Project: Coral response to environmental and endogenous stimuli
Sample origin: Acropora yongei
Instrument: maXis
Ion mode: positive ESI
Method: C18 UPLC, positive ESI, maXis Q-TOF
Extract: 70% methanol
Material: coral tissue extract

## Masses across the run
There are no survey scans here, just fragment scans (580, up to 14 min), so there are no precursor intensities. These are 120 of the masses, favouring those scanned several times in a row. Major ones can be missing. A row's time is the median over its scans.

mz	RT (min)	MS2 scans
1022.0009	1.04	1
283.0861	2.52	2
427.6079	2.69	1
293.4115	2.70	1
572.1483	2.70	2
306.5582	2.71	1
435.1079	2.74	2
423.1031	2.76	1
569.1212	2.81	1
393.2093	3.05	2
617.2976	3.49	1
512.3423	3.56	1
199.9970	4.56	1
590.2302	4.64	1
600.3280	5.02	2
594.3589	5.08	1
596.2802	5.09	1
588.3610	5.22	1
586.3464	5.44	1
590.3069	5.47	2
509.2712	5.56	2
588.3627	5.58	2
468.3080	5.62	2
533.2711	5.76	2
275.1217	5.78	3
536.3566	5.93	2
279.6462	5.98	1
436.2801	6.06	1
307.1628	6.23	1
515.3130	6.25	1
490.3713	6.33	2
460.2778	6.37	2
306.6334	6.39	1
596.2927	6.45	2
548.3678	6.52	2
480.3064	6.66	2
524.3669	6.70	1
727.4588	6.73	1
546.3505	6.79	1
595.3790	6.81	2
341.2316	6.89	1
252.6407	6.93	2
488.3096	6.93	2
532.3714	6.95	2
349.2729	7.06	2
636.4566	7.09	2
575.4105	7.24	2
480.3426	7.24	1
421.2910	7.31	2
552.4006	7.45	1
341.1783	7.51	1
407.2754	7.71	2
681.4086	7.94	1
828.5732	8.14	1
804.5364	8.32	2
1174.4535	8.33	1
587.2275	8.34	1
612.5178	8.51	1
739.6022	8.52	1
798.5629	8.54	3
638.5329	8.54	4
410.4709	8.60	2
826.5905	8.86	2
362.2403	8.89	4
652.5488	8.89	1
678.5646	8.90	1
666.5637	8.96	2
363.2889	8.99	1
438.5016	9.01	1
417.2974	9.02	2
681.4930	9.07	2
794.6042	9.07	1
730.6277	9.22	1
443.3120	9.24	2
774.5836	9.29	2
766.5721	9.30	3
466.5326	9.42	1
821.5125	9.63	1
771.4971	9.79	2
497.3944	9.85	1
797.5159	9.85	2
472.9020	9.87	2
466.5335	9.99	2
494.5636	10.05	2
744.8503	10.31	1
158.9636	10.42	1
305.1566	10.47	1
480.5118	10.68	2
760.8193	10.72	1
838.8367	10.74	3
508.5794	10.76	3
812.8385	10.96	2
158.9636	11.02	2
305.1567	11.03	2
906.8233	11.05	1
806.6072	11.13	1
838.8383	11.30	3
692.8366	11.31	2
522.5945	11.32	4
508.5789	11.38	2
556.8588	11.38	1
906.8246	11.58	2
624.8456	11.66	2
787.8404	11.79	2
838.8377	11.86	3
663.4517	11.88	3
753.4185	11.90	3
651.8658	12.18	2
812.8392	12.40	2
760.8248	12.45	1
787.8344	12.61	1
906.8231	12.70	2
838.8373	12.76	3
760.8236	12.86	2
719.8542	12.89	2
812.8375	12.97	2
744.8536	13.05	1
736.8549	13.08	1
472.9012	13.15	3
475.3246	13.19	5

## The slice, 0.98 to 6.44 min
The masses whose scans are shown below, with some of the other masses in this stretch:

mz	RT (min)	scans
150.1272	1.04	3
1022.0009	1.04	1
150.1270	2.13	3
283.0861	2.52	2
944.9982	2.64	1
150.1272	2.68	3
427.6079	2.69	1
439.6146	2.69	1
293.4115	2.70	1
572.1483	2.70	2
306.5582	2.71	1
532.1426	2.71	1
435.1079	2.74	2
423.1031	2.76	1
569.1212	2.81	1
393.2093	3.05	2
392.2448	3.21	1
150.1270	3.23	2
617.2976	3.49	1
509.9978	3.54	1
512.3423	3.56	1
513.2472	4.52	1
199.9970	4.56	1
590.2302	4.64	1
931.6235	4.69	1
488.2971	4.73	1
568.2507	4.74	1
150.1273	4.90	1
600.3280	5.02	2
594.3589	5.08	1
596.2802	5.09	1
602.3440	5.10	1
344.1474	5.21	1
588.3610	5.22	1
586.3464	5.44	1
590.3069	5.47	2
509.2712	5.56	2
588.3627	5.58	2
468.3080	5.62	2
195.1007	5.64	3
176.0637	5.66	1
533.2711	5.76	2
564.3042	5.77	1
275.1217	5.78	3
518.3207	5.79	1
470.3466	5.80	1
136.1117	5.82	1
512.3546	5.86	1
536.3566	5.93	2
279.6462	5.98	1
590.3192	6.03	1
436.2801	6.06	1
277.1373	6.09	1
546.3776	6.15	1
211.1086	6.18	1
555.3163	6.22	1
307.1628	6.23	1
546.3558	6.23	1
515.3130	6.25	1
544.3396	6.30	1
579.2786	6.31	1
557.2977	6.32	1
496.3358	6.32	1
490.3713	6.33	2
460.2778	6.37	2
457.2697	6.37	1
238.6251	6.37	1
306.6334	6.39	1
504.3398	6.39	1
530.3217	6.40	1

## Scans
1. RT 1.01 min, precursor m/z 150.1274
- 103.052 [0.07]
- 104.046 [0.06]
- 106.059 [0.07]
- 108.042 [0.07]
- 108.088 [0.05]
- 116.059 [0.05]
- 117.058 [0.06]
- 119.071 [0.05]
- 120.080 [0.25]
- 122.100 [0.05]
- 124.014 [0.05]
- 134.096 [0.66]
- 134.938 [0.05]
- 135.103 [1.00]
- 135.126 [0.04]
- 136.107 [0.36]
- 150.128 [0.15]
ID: Tentative composition C10H16N+. A better scan would help confirm this. (p = 0.89).
Fragment ions:
  m/z 120.080 C8H10N+ (loss of C2H6)
  m/z 134.096 C9H12N+ (loss of CH4)
  m/z 150.128 precursor

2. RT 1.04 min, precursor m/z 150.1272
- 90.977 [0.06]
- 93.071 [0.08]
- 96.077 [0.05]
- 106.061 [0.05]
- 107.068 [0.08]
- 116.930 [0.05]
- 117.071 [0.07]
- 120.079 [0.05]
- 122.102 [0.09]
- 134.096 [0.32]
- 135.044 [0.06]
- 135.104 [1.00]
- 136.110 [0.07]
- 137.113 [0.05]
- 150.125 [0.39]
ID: Tentative composition C10H16N+. A better scan would help confirm this. (p = 0.81).
Fragment ions:
  m/z 93.071 C7H9+ (loss of C3H7N)
  m/z 120.079 C8H10N+ (loss of C2H6)
  m/z 134.096 C9H12N+ (loss of CH4)

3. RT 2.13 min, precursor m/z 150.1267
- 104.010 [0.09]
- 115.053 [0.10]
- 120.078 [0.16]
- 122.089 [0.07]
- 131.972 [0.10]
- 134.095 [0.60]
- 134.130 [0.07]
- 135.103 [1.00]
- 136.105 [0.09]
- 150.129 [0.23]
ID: Composition C10H16N+; not identified further. A better scan would help confirm this. (p = 0.95).
Fragment ions:
  m/z 134.095 C9H12N+ (loss of CH4)
  m/z 150.129 precursor

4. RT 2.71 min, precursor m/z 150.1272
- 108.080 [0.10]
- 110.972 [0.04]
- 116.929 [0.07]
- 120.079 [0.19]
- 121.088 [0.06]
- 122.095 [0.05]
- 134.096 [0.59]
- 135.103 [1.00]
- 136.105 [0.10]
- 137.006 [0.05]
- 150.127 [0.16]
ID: Tentative composition C10H16N+. (p = 0.90).
Fragment ions:
  m/z 108.080 C7H10N+ (loss of C3H6)
  m/z 120.079 C8H10N+ (loss of C2H6)
  m/z 122.095 C8H12N+ (loss of C2H4)
  m/z 134.096 C9H12N+ (loss of CH4)
  m/z 150.127 precursor

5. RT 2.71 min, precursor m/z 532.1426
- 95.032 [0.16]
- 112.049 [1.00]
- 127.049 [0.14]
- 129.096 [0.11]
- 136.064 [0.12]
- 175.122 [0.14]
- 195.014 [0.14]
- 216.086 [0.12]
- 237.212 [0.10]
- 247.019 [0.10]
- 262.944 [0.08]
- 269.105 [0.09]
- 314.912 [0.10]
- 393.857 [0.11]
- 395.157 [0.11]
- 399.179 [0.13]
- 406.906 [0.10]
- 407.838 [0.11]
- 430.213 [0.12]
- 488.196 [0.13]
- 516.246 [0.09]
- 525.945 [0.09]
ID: Tentative composition C19H27N5O11P+. (p = 0.57).
Candidates for C19H26N5O11P [M+H]+, with the chance of each:
  Cc1cn(C2CC(OP(=O)(O)OCC3OC(n4ccc(N)nc4=O)CC3O)C(CO)O2)c(=O)[nH]c1=O, p=0.41
  Cc1cn(C2CC(O)C(COP(=O)(O)OC3CC(n4ccc(N)nc4=O)OC3CO)O2)c(=O)[nH]c1=O, p=0.06
  none of these, p=0.53
Fragment ions:
  m/z 95.032 C2H7O4+
  m/z 112.049 C4H6N3O+
  m/z 175.122 C11H15N2+
  m/z 262.944 C4N4O8P+
  m/z 399.179 C18H27N2O8+ (loss of CN3O3P)

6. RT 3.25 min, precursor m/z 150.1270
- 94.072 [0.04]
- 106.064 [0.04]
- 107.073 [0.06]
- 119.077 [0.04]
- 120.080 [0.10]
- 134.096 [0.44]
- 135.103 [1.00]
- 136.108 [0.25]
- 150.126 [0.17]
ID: Tentative composition C10H16N+. A better scan would help confirm this. (p = 0.73).
Fragment ions:
  m/z 106.064 C7H8N+ (loss of C3H8)
  m/z 120.080 C8H10N+ (loss of C2H6)
  m/z 134.096 C9H12N+ (loss of CH4)

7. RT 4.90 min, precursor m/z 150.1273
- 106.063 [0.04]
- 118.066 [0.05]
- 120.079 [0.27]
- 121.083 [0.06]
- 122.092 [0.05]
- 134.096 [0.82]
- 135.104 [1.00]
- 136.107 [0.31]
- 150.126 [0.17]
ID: Composition C10H16N+; not identified further. (p = 1.00).
Fragment ions:
  m/z 134.096 C9H12N+ (loss of CH4)
  m/z 150.126 precursor

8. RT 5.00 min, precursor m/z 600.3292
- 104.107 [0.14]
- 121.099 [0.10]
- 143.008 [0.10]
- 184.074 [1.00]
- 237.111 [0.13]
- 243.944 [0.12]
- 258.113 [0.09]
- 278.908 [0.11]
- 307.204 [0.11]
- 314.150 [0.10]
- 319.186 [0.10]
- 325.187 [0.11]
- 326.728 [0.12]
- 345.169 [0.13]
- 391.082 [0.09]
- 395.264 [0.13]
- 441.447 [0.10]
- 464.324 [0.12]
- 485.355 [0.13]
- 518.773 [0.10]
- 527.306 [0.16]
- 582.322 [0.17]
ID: Tentative composition C30H51NO9P+. (p = 0.81).
Fragment ions:
  m/z 104.107 C5H14NO+
  m/z 121.099 C9H13+
  m/z 237.111 C13H17O4+
  m/z 258.113 C15H16NO3+
  m/z 314.150 C15H25NO4P+
  m/z 582.322 C30H49NO8P+ (loss of H2O)

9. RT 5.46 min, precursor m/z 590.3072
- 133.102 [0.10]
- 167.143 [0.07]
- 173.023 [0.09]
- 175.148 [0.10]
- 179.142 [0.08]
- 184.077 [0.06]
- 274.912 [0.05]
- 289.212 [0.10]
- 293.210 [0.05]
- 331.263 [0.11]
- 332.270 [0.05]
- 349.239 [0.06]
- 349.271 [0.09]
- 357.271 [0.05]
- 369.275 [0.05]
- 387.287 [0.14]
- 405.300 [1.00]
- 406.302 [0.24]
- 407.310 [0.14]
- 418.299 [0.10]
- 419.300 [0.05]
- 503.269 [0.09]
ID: Tentative composition C28H49NO10P+. (p = 0.74). Likely class: Glycerophospholipids.
Fragment ions:
  m/z 133.102 C10H13+
  m/z 167.143 C11H19O+
  m/z 175.148 C13H19+
  m/z 179.142 C12H19O+
  m/z 184.077 C12H10NO+
  m/z 293.210 C18H29O3+
  m/z 331.263 C22H35O2+
  m/z 349.239 C21H33O4+
  m/z 349.271 C22H37O3+
  m/z 387.287 C25H39O3+
  m/z 405.300 C25H41O4+ (loss of C3H8NO6P)

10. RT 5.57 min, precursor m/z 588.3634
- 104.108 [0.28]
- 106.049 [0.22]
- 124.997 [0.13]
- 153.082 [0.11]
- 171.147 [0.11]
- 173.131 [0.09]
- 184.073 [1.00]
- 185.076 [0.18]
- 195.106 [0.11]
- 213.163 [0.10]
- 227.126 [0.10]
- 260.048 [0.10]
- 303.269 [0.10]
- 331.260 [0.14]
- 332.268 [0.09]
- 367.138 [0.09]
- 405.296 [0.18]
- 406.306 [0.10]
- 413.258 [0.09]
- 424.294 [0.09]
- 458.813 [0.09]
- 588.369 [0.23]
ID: A weak lead: PC 22:3, C30H54NO8P, [M+H]+. (p = 0.57).
Fragment ions:
  m/z 104.108 C5H14NO+
  m/z 106.049 C3H8NO3+
  m/z 173.131 C13H17+
  m/z 184.073 C5H15NO4P+
  m/z 213.163 C16H21+
  m/z 227.126 C12H19O4+
  m/z 303.269 C21H35O+
  m/z 331.260 C22H35O2+
  m/z 588.369 precursor

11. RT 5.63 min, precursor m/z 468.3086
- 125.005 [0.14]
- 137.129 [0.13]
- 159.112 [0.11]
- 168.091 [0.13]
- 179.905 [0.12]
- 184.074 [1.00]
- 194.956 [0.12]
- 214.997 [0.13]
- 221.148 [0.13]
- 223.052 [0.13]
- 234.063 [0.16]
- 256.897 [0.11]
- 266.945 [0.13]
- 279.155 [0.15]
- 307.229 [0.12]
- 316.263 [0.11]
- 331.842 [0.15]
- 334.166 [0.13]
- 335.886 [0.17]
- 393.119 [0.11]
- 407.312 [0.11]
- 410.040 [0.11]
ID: Tentative composition C22H47NO7P+.

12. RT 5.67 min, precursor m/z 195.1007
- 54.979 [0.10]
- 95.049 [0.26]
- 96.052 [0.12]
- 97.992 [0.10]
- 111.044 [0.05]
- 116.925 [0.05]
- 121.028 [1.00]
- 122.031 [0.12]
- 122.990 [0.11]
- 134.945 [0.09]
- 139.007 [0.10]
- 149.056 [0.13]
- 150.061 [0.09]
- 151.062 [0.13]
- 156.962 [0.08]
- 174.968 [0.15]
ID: C11H15O3+; most likely C11H14O3 as [M+H]+. No structure assigned. (p = 0.81).
Fragment ions:
  m/z 95.049 C6H7O+ (loss of C5H8O2)
  m/z 111.044 C6H7O2+ (loss of C5H8O)
  m/z 121.028 C7H5O2+ (loss of C4H10O)

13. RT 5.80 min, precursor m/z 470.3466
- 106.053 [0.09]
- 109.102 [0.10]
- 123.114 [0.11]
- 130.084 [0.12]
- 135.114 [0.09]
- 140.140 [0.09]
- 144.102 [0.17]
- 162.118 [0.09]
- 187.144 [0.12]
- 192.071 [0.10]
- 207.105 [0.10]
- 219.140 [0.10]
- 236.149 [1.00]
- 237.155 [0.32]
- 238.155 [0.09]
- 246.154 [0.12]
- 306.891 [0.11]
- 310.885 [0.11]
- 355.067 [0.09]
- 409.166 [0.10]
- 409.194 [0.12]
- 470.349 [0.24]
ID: Composition C26H48NO6+; not identified further. (p = 0.90).
Fragment ions:
  m/z 109.102 C8H13+
  m/z 144.102 C7H14NO2+
  m/z 219.140 C14H19O2+
  m/z 236.149 C10H22NO5+
  m/z 470.349 precursor

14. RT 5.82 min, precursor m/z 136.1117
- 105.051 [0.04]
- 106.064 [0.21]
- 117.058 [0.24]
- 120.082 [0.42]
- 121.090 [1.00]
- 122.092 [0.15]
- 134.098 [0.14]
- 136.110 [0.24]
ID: Composition C9H14N+; not identified further. (p = 0.92).
Fragment ions:
  m/z 106.064 C7H8N+ (loss of C2H6)
  m/z 120.082 C8H10N+ (loss of CH4)

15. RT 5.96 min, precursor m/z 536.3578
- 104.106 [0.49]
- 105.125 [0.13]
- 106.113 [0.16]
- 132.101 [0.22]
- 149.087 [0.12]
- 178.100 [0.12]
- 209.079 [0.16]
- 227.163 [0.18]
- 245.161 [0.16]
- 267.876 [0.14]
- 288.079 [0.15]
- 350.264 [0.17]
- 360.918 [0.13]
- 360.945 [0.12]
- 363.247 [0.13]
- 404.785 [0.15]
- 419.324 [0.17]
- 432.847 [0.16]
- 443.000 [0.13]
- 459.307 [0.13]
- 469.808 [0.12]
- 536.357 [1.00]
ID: Tentative composition C30H50NO7+. A better scan would help confirm this.

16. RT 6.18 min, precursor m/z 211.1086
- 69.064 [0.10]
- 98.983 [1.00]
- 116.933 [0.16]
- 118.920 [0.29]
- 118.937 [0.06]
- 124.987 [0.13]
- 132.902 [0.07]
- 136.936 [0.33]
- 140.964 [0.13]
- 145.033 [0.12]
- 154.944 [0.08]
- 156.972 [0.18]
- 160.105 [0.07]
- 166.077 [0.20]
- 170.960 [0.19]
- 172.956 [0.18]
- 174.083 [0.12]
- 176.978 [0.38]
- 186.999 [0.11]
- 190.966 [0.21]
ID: Tentative composition C8H20O4P+. A better scan would help confirm this. Much of the strong signal is not assigned to this ion.

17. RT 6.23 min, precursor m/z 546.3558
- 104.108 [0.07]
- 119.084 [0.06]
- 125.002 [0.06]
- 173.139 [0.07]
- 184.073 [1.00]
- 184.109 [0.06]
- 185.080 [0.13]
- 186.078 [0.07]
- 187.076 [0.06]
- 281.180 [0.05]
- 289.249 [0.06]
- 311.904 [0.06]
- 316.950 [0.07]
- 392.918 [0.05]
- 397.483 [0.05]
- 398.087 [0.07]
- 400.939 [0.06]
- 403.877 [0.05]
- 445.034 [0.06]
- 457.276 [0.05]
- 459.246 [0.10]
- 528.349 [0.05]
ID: A weak lead: LPC 20:3, C28H52NO7P, [M+H]+. (p = 0.53).
Fragment ions:
  m/z 104.108 C5H14NO+
  m/z 119.084 C9H11+
  m/z 184.073 C5H15NO4P+
  m/z 184.109 C6H19NO3P+
  m/z 185.080 C9H13O4+
  m/z 187.076 C12H11O2+
  m/z 289.249 C20H33O+
  m/z 457.276 C24H42O6P+ (loss of C4H11NO)
  m/z 459.246 C23H40O7P+ (loss of C5H13N)
  m/z 528.349 C28H51NO6P+ (loss of H2O)

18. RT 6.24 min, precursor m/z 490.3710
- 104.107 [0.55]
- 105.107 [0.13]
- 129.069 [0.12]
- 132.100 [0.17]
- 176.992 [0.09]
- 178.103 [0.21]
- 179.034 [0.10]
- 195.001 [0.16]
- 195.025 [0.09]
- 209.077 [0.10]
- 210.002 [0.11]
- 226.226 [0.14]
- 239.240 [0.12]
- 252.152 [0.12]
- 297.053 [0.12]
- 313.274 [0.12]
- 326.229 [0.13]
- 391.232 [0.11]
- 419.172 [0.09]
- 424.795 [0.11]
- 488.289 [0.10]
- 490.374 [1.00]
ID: Tentative composition C26H52NO7+. A better scan would help confirm this.

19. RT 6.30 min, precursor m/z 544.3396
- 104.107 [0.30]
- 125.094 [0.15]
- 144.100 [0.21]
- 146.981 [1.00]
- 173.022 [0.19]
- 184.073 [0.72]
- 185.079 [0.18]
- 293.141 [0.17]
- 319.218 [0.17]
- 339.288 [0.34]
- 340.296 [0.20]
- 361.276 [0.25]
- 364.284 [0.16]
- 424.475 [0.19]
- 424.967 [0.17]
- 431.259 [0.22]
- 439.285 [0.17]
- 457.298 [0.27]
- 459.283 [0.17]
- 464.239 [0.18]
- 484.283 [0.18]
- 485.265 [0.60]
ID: Tentative composition C28H51NO7P+. A better scan would help confirm this. (p = 0.78).
Fragment ions:
  m/z 104.107 C5H14NO+
  m/z 144.100 C7H14NO2+
  m/z 184.073 C5H15NO4P+
  m/z 185.079 C9H13O4+
  m/z 339.288 C21H39O3+
  m/z 361.276 C23H37O3+ (loss of C5H14NO4P)
  m/z 364.284 C22H38NO3+ (loss of C6H13O4P)
  m/z 459.283 C24H44O6P+ (loss of C4H7NO)
  m/z 484.283 C25H43NO6P+ (loss of C3H8O)
  m/z 485.265 C25H42O7P+ (loss of C3H9N)

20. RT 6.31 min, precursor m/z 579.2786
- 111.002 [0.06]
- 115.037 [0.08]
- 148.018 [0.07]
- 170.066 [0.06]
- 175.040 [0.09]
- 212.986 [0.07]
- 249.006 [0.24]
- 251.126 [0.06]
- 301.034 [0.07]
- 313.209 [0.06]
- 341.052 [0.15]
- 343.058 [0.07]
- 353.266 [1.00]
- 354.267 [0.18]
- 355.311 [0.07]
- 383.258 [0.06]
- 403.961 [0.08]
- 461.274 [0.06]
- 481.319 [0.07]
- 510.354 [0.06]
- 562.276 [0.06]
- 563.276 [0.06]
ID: A weak lead: SQMG 16:0, C25H48O11S, [M+Na]+. (p = 0.63).
Fragment ions:
  m/z 115.037 C3H8NaO3+
  m/z 481.319 C25H46NaO7+ (loss of H2O4S)

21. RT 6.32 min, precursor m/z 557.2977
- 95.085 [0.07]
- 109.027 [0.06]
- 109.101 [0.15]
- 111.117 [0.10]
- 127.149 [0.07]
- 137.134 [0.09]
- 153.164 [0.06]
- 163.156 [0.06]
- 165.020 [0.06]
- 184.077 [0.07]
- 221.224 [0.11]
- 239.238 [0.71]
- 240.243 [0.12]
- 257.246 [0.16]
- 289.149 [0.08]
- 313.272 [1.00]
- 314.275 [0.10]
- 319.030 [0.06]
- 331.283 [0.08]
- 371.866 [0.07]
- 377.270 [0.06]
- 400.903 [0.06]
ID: Elutes with scan 20, and the two masses fit one molecule, C25H48O11S, as [M+Na]+ there and [M+H]+ here. A weak lead: SQMG 16:0, C25H48O11S, [M+H]+. (p = 0.61).
Fragment ions:
  m/z 95.085 C7H11+
  m/z 109.027 C6H5O2+
  m/z 109.101 C8H13+
  m/z 111.117 C8H15+
  m/z 127.149 C9H19+
  m/z 137.134 C10H17+
  m/z 153.164 C11H21+
  m/z 165.020 C8H5O4+
  m/z 221.224 C16H29+
  m/z 239.238 C16H31O+
  m/z 257.246 C16H33O2+
  m/z 289.149 C14H25O4S+
  m/z 313.272 C19H37O3+
  m/z 319.030 C8H15O11S+
  m/z 331.283 C19H39O4+

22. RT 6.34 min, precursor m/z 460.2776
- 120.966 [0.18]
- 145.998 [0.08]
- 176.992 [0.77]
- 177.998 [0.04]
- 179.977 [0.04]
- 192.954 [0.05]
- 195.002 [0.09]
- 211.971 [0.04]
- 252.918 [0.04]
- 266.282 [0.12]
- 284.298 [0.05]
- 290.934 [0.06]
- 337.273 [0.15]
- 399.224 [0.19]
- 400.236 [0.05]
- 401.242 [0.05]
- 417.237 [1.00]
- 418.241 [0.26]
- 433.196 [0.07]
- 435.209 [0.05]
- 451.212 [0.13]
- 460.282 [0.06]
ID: C21H44NNaO6P+; most likely C21H44NO6P as [M+Na]+. No structure assigned. (p = 0.95).
Fragment ions:
  m/z 145.998 C2H6NNaO3P+
  m/z 176.992 C3H7NaO5P+
  m/z 195.002 C3H9NaO6P+
  m/z 266.282 C18H36N+ (loss of C3H8NaO6P)
  m/z 284.298 C18H38NO+ (loss of C3H6NaO5P)
  m/z 337.273 C19H38NaO3+ (loss of C2H6NO3P)
  m/z 399.224 C19H37NaO5P+ (loss of C2H7NO)
  m/z 417.237 C19H39NaO6P+ (loss of C2H5N)
  m/z 460.282 precursor

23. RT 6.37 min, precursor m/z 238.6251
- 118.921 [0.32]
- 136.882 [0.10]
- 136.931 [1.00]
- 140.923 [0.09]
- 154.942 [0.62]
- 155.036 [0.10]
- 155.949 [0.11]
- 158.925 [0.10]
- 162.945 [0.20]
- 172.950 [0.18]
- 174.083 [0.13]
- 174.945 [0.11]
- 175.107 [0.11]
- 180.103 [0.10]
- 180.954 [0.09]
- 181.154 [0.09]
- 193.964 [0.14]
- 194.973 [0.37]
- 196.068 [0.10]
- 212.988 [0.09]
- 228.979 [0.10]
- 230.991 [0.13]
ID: Reads as inorganic or metal-containing ion. A better scan would help confirm this. (p = 0.77)

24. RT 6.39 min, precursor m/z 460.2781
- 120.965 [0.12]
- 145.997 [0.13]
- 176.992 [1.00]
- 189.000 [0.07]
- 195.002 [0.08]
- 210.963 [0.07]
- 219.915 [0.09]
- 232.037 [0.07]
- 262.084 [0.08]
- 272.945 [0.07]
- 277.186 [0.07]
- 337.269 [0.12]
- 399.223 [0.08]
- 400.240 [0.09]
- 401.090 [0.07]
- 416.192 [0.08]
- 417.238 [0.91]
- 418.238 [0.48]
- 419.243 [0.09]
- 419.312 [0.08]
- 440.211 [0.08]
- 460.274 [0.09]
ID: Probably LPE O-16:1, C21H44NO6P, as [M+Na]+. (p = 0.72).
Fragment ions:
  m/z 145.997 C2H6NNaO3P+
  m/z 176.992 C3H7NaO5P+
  m/z 195.002 C3H9NaO6P+
  m/z 262.084 C8H18NNaO5P+ (loss of C13H26O)
  m/z 337.269 C19H38NaO3+ (loss of C2H6NO3P)
  m/z 399.223 C19H37NaO5P+ (loss of C2H7NO)
  m/z 417.238 C19H39NaO6P+ (loss of C2H5N)
  m/z 460.274 precursor

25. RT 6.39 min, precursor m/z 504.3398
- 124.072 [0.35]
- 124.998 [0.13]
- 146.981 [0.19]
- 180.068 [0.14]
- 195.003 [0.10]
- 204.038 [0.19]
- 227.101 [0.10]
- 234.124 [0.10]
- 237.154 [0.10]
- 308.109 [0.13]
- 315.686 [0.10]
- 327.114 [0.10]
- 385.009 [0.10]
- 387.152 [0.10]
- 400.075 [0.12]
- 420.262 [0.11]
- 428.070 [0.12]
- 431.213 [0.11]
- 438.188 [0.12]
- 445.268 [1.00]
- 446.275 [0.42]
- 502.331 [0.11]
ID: A weak lead: LPC O-16:0, C24H52NO6P, [M+Na]+. A better scan would help confirm this. (p = 0.52).
Fragment ions:
  m/z 124.072 C5H11NNaO+
  m/z 146.981 C2H5NaO4P+
  m/z 195.003 C3H9NaO6P+
  m/z 204.038 C5H12NNaO4P+
  m/z 445.268 C21H43NaO6P+ (loss of C3H9N)

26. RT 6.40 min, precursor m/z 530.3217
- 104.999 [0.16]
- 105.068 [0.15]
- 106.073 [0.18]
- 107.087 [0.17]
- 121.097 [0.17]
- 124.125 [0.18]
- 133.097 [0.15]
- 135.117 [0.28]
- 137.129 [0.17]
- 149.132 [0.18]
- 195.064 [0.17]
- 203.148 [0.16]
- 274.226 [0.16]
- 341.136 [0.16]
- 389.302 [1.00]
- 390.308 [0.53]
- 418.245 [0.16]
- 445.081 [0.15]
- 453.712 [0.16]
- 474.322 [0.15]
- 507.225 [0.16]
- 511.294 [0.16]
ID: A weak lead: LPE 22:4, C27H48NO7P, [M+H]+. (p = 0.57).
Fragment ions:
  m/z 107.087 C8H11+
  m/z 135.117 C10H15+
  m/z 149.132 C11H17+
  m/z 195.064 C10H11O4+
  m/z 389.302 C25H41O3+ (loss of C2H8NO4P)

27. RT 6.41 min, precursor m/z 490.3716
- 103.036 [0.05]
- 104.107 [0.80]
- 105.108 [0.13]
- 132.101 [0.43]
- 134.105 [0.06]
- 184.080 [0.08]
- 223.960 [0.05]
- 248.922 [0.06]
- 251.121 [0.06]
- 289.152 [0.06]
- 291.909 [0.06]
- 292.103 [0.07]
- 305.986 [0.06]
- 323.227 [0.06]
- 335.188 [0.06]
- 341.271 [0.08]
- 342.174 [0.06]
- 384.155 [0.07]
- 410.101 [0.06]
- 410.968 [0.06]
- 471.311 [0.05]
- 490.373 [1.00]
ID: [M+H]+ of C26H51NO7; a weak lead is LDGCC 16:0, CCCCCCCCCCCCCCCC(=O)OCC(O)COC(OCC[N+](C)(C)C)C(=O)[O-] or something close to it. (p = 0.57).
Candidates, with the chance of each:
  LDGCC 16:0, CCCCCCCCCCCCCCCC(=O)OCC(O)COC(OCC[N+](C)(C)C)C(=O)O as [M]+, p=0.08
  LDGCC 16:0, CCCCCCCCCCCCCCCC(=O)OCC(O)COC(OCC[N+](C)(C)C)C(=O)[O-] as [M+H]+, p=0.08
  none of these, p=0.84
Fragment ions:
  m/z 104.107 C5H14NO+
  m/z 132.101 C6H14NO2+
  m/z 184.080 C5H14NO6+
  m/z 341.271 C20H37O4+ (loss of C6H15NO3)
  m/z 490.373 precursor

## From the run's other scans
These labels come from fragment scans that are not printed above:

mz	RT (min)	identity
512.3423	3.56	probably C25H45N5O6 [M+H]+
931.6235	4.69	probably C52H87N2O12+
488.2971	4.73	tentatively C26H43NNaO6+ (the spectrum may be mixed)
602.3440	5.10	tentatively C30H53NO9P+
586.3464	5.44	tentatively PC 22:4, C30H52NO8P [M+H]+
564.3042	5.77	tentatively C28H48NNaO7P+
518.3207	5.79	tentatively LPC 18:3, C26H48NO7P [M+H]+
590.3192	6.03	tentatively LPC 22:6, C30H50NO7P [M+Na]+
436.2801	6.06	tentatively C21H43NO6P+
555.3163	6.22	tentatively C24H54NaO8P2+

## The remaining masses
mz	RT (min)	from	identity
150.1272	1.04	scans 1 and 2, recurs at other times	tentatively C10H16N+ (perhaps background, or a peak's tail)
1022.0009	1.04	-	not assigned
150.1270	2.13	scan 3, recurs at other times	probably C10H16N+ (perhaps background, or a peak's tail)
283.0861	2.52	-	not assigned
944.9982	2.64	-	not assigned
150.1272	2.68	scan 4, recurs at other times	tentatively C10H16N+ (perhaps background, or a peak's tail)
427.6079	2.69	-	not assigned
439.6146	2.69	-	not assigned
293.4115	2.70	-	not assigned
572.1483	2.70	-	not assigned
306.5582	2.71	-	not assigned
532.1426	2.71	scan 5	tentatively C19H27N5O11P+
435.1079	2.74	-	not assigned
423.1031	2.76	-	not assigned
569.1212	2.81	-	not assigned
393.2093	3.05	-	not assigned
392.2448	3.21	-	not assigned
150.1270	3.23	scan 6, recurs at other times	tentatively C10H16N+ (perhaps background, or a peak's tail)
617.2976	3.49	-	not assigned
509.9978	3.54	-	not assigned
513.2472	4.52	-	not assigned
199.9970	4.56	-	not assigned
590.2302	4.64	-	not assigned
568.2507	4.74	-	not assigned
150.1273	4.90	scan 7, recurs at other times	C10H16N+ (perhaps background, or a peak's tail)
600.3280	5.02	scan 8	tentatively C30H51NO9P+
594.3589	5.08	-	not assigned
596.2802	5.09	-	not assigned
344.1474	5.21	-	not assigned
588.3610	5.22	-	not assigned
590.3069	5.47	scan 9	tentatively C28H49NO10P+
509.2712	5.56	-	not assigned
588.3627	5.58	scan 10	tentatively PC 22:3, C30H54NO8P [M+H]+
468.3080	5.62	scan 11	tentatively C22H47NO7P+
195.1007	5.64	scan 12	probably C11H14O3 [M+H]+
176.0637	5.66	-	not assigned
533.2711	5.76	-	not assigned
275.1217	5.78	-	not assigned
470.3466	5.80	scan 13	C26H48NO6+
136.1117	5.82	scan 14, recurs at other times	C9H14N+ (perhaps background, or a peak's tail)
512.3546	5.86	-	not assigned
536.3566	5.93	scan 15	tentatively C30H50NO7+
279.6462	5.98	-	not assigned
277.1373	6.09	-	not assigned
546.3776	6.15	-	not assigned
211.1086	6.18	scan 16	tentatively C8H20O4P+ (the spectrum may be mixed)
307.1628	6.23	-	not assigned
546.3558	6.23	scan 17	tentatively LPC 20:3, C28H52NO7P [M+H]+
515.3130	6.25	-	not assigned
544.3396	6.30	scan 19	tentatively C28H51NO7P+
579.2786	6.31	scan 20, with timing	probably [M+Na]+ of the molecule that gives 557.2977 (tentatively SQMG 16:0)
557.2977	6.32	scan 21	tentatively SQMG 16:0, C25H48O11S [M+H]+
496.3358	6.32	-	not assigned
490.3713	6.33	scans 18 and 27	tentatively LDGCC 16:0 or an isomer, C26H51NO7 [M+H]+
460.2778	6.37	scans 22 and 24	likely LPE O-16:1, C21H44NO6P [M+Na]+
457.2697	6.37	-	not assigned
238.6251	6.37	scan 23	probably an inorganic or metal-containing ion
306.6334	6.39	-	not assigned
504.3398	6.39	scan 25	tentatively LPC O-16:0, C24H52NO6P [M+Na]+
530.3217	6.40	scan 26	tentatively LPE 22:4, C27H48NO7P [M+H]+

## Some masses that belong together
- At 6.32 min, 2 masses probably come from one molecule, tentatively SQMG 16:0 (C25H48O11S): 557.2977 [M+H]+ and 579.2786 [M+Na]+.